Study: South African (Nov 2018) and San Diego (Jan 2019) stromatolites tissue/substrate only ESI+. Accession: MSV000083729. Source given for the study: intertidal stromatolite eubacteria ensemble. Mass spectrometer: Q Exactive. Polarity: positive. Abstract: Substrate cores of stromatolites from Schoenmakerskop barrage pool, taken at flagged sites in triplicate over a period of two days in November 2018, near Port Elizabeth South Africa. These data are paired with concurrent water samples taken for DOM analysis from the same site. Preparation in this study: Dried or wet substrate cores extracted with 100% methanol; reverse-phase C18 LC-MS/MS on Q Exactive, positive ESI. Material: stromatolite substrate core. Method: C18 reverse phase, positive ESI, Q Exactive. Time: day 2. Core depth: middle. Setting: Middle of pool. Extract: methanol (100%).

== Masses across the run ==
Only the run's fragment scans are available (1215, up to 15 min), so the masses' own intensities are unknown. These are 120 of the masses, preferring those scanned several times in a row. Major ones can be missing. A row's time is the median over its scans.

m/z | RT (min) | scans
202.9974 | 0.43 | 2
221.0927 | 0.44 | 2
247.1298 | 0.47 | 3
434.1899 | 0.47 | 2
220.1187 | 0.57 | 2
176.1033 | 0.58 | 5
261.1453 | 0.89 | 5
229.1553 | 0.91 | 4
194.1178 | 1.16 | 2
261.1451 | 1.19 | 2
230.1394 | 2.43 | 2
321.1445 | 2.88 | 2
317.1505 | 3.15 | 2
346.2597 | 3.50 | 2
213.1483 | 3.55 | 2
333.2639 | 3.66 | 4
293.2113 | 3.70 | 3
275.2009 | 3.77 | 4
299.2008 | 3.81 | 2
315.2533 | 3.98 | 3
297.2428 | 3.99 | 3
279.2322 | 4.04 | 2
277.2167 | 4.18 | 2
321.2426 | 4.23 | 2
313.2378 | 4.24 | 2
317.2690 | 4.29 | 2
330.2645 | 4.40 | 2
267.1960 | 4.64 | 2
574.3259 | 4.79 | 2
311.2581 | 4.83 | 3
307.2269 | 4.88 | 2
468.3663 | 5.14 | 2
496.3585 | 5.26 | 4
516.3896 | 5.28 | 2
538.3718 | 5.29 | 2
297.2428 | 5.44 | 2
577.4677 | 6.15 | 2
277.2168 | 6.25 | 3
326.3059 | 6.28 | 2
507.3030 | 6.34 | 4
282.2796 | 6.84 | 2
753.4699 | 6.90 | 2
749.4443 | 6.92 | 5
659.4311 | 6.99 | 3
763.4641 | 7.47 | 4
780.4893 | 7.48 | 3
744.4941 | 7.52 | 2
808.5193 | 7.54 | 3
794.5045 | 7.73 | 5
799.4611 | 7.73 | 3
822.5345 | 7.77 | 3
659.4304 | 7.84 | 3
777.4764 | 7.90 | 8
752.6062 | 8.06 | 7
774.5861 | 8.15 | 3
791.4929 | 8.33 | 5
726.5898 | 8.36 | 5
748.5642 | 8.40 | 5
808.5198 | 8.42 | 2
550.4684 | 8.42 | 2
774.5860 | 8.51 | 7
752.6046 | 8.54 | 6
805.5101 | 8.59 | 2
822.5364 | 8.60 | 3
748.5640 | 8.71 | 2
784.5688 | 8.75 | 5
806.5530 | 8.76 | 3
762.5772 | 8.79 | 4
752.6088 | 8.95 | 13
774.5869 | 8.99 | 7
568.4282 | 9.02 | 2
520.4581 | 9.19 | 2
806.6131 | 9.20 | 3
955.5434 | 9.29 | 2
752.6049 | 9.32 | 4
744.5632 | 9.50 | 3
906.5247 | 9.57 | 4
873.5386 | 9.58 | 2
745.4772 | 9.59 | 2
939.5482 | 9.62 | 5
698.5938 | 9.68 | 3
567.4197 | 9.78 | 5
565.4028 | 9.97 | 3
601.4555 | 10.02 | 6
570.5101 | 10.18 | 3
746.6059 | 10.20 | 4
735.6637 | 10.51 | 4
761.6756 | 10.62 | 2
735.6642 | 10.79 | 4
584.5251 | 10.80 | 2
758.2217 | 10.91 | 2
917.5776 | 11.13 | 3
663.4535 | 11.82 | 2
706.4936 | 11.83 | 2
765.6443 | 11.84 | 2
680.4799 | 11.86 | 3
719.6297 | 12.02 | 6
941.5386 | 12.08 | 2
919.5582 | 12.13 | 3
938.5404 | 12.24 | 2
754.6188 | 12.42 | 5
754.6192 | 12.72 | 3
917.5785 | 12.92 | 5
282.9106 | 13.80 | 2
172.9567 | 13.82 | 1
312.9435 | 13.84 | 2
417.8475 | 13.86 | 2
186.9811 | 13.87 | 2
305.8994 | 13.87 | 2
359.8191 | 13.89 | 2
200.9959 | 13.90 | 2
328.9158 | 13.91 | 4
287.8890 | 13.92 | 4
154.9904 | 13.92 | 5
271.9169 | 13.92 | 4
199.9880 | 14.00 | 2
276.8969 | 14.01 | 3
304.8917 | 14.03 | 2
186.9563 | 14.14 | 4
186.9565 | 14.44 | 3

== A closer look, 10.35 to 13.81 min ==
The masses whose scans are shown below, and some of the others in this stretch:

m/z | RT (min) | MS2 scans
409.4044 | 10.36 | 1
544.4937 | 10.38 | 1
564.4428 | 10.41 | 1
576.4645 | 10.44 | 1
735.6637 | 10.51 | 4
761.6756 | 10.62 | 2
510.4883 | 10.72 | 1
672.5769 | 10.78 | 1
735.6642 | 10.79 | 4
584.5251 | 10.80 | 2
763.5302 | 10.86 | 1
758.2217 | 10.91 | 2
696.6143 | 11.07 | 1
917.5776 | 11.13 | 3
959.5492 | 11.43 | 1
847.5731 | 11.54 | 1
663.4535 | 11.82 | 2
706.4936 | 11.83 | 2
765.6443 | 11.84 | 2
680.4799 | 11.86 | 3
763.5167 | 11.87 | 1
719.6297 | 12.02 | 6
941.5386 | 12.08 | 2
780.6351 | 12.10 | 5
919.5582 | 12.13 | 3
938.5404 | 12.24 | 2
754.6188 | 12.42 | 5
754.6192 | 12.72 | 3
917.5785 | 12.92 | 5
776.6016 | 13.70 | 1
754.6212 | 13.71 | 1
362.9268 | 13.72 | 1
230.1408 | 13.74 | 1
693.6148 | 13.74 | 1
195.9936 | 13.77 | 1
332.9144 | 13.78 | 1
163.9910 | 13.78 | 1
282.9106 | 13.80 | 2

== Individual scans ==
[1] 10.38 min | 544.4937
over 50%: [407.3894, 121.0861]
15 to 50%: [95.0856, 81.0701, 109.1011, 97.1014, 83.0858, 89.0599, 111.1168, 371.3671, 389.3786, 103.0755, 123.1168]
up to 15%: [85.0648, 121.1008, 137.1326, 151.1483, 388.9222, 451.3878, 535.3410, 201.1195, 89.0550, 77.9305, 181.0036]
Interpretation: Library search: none. Ranked ion formulas (unconfirmed): C32H66NO5+ 0.51. The first would be C32H62O5 as [M+NH4]+. Assuming C32H66NO5+: fragment formulas: 151.1483 C11H19+, 137.1326 C10H17+, 123.1168 C9H15+, 121.1008 C9H13+, 121.0861 C5H13O3+, 111.1168 C8H15+, 109.1011 C8H13+, 103.0755 C5H11O2+, 97.1014 C7H13+, 95.0856 C7H11+, 85.0648 C5H9O+, 83.0858 C6H11+, 81.0701 C6H9+.

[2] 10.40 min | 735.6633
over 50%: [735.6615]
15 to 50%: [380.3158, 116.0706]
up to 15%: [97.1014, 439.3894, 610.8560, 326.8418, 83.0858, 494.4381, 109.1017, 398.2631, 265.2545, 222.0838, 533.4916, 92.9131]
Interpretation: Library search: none. Ranked ion formulas (unconfirmed): C45H87N2O5+ 0.25. By mass alone: 116.0706 C5H10NO2+, 109.1017 C8H13+, 97.1014 C7H13+, 83.0858 C6H11+.

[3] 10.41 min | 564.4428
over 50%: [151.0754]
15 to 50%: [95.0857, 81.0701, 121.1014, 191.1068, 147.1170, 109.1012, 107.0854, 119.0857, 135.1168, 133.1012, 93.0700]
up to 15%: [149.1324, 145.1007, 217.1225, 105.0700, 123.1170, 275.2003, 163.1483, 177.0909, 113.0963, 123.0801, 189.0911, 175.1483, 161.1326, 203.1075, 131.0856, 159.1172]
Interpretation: Tentative composition C37H58NO3+.
Peak assignments: 275.2003: C18H27O2+; 217.1225: C14H17O2+; 203.1075: C13H15O2+; 191.1068: C12H15O2+; 189.0911: C12H13O2+; 177.0909: C11H13O2+; 175.1483: C13H19+; 163.1483: C12H19+; 161.1326: C12H17+; 159.1172: C12H15+; 151.0754: C9H11O2+; 149.1324: C11H17+; 147.1170: C11H15+; 145.1007: C11H13+; 135.1168: C10H15+; 133.1012: C10H13+; 131.0856: C10H11+; 123.1170: C9H15+; 123.0801: C8H11O+; 121.1014: C9H13+; 119.0857: C9H11+; 113.0963: C7H13O+; 109.1012: C8H13+; 107.0854: C8H11+; 105.0700: C8H9+; 95.0857: C7H11+; 93.0700: C7H9+; 81.0701: C6H9+

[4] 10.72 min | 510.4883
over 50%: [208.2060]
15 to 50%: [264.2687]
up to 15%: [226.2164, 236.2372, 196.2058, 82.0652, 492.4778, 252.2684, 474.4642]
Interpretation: Probably Cer 32:1;O2, C32H63NO3, as [M+H]+.
Peak assignments: 492.4778: C32H62NO2+ loss of H2O; 264.2687: C18H34N+; 236.2372: C16H30N+; 226.2164: C14H28NO+; 208.2060: C14H26N+; 196.2058: C13H26N+; 82.0652: C5H8N+

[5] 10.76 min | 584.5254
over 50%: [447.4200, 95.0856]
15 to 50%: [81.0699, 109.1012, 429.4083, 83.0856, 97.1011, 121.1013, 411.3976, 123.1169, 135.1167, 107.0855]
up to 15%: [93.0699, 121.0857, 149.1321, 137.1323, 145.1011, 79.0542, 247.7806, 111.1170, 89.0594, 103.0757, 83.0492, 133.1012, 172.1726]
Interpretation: Ion C35H70NO5+, likely [M+NH4]+ of C35H66O5; structure open.
Peak assignments: 149.1321: C11H17+; 145.1011: C11H13+; 137.1323: C10H17+; 135.1167: C10H15+; 133.1012: C10H13+; 123.1169: C9H15+; 121.1013: C9H13+; 121.0857: C5H13O3+; 111.1170: C8H15+; 109.1012: C8H13+; 107.0855: C8H11+; 103.0757: C5H11O2+; 97.1011: C7H13+; 95.0856: C7H11+; 93.0699: C7H9+; 83.0856: C6H11+; 83.0492: C5H7O+; 81.0699: C6H9+; 79.0542: C6H7+

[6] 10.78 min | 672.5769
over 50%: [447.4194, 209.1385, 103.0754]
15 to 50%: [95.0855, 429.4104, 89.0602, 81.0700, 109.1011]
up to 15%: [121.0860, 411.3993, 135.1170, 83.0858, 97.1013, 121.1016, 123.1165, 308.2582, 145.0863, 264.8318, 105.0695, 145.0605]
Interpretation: Tentative composition C39H78NO7+.
Peak assignments: 308.2582: C19H34NO2+; 209.1385: C9H21O5+; 145.0863: C7H13O3+; 135.1170: C10H15+; 123.1165: C9H15+; 121.1016: C9H13+; 121.0860: C5H13O3+; 109.1011: C8H13+; 105.0695: C8H9+; 103.0754: C5H11O2+; 97.1013: C7H13+; 95.0855: C7H11+; 83.0858: C6H11+; 81.0700: C6H9+

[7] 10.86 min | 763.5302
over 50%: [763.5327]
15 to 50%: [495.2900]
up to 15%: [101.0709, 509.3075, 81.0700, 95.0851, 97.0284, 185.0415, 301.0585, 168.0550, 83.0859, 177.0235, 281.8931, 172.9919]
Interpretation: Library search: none. No formula scored well. By mass alone: 101.0709 C4H9N2O+, 97.0284 C5H5O2+, 95.0851 C7H11+, 83.0859 C6H11+, 81.0700 C6H9+.

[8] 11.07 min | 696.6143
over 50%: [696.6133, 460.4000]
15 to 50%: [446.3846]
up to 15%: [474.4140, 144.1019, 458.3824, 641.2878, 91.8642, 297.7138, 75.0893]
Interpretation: Tentative composition C42H82NO6+.
Peak assignments: 696.6133: C42H82NO6+ (precursor); 474.4140: C27H56NO5+; 460.4000: C26H54NO5+; 446.3846: C25H52NO5+; 144.1019: C7H14NO2+

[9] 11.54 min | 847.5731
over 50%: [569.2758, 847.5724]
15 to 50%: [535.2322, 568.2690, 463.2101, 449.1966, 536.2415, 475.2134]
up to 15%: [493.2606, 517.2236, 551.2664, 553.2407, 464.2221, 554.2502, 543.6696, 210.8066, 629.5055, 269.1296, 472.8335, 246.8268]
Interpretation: Tentatively COC(=O)C1C(=O)c2c3[nH]c(c2C)C=c2[nH]c(c(C)c2C)=Cc2[nH]c(c(C)c2C)C=C2NC(=C31)C(CCC(=O)OCC=C(C)CCCC(C)CCCC(C)CCCC(C)C)C2C or a related isomer (C53H74N4O5, [M+H]+). Likely class: Tetrapyrroles and derivatives.
Peak assignments: 847.5724: C53H75N4O5+ (precursor); 629.5055: C42H65N2O2+; 569.2758: C33H37N4O5+; 568.2690: C33H36N4O5+•; 551.2664: C33H35N4O4+; 536.2415: C32H32N4O4+•; 517.2236: C34H31NO4+•; 493.2606: C31H33N4O2+; 475.2134: C30H27N4O2+; 464.2221: C31H30NO3+; 463.2101: C26H29N3O5+•; 449.1966: C28H25N4O2+; 269.1296: C16H17N2O2+

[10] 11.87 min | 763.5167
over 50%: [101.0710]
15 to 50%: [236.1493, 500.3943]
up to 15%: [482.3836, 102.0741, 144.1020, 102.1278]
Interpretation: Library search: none. No formula scored well. By mass alone: 144.1020 C7H14NO2+, 101.0710 C4H9N2O+.

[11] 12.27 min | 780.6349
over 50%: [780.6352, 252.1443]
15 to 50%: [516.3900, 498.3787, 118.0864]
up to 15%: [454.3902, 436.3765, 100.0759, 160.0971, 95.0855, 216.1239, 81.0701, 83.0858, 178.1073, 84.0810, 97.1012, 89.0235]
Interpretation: Tentative composition C46H86NO8+.
Peak assignments: 780.6352: C46H86NO8+ (precursor); 516.3900: C28H54NO7+; 498.3787: C28H52NO6+; 454.3902: C27H52NO4+; 252.1443: C10H22NO6+; 216.1239: C10H18NO4+; 160.0971: C7H14NO3+; 118.0864: C5H12NO2+; 100.0759: C5H10NO+; 95.0855: C7H11+

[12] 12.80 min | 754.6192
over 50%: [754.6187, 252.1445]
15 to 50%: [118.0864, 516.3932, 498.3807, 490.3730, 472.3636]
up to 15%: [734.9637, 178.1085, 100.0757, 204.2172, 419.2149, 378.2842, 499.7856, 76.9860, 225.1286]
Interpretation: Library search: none. No formula scored well. By mass alone: 118.0864 C5H12NO2+, 100.0757 C5H10NO+.

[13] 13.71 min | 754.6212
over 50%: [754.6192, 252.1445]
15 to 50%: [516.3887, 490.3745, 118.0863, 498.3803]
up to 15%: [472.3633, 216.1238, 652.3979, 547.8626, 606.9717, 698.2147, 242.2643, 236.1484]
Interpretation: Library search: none. Ranked ion formulas (unconfirmed): C44H84NO8+ 0.62. The first would be C44H83NO8 as [M+H]+. Assuming C44H84NO8+: peaks explained: 516.3887 C28H54NO7+, 498.3803 C28H52NO6+, 490.3745 C26H52NO7+, 472.3633 C26H50NO6+, 252.1445 C10H22NO6+, 216.1238 C10H18NO4+, 118.0863 C5H12NO2+.

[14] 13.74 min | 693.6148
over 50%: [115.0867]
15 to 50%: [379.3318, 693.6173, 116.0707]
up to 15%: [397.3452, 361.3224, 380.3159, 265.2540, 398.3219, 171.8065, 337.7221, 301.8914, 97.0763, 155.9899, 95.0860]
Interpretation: Ion C42H81N2O5+, likely [M+H]+ of C42H80N2O5; structure open. Likely class: Carboxylic acids and derivatives.
Candidates for C42H80N2O5 [M+H]+, with the chance of each: 0.24 CCCCCCCCCCCCCCCC(CC(=O)NC(CCCN)C(=O)O)OC(=O)CCCCCCCCCC1CC1CCCCCC; 0.03 CCCCCCCCCC=CCCCCCCCC(=O)OC(CCCCCCCCC)CCCCCCCC(=O)NC(CCCN)C(=O)O; 0.03 CCCCCCCCC=CCCCCCCCCC(=O)OC(CCCCCCCCCCCCCCC)CC(=O)NC(CCCN)C(=O)O (in silico); 0.70 other
Peak assignments: 693.6173: C42H81N2O5+ (precursor); 380.3159: C23H42NO3+; 379.3318: C23H43N2O2+; 361.3224: C23H41N2O+; 116.0707: C5H10NO2+; 115.0867: C5H11N2O+

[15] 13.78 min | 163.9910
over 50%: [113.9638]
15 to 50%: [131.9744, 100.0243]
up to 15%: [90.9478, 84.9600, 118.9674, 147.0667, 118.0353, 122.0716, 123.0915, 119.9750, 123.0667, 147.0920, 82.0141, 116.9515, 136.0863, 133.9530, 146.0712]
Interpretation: Likely iron adduct ion: FeC5H6N3+.

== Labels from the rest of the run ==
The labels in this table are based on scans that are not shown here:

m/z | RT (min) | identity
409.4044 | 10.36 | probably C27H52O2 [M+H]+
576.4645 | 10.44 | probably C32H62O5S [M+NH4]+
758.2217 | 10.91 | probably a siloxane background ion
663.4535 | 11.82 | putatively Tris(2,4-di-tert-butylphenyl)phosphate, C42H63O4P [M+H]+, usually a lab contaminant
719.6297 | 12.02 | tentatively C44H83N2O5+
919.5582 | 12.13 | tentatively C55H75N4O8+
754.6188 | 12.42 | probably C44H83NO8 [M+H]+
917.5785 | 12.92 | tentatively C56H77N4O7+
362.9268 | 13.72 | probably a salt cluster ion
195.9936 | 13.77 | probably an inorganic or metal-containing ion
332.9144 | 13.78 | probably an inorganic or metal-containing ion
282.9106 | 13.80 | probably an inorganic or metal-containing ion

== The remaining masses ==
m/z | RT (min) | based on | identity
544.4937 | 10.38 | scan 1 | unassigned
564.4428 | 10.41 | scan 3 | tentatively C37H58NO3+
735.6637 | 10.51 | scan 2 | unassigned
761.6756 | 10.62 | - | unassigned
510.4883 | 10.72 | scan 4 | likely Cer 32:1;O2, C32H63NO3 [M+H]+
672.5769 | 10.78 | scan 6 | tentatively C39H78NO7+
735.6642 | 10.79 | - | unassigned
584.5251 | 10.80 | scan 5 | probably C35H66O5 [M+NH4]+
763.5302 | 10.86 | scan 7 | unassigned
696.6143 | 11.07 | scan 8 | tentatively C42H82NO6+
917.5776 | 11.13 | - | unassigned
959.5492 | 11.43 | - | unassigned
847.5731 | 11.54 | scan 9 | tentatively COC(=O)C1C(=O)c2c3[nH]c(c2C)C=c2[nH]c(c(C)c2C)=Cc2[nH]c(c(C)c2C)C=C2NC(=C31)C(CCC(=O)OCC=C(C)CCCC(C)CCCC(C)CCCC(C)C)C2C or an isomer, C53H74N4O5 [M+H]+
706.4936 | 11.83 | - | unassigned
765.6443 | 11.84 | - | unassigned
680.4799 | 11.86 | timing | probably [M+NH4]+ of the molecule that gives 663.4535 (putatively Tris(2,4-di-tert-butylphenyl)phosphate), usually a lab contaminant
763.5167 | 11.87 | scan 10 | unassigned
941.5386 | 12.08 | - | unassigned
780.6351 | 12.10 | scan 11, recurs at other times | tentatively C46H86NO8+ (perhaps background, or a peak's tail)
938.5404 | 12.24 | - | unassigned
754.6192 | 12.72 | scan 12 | unassigned
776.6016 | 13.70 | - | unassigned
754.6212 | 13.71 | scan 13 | unassigned
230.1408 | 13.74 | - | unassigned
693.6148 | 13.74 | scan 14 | probably C42H80N2O5 [M+H]+
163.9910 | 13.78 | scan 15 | probably an iron adduct ion

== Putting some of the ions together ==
- At 11.82 min, 2 masses probably come from one molecule, putatively Tris(2,4-di-tert-butylphenyl)phosphate (C42H63O4P), usually a lab contaminant: 663.4535 [M+H]+ and 680.4799 [M+NH4]+.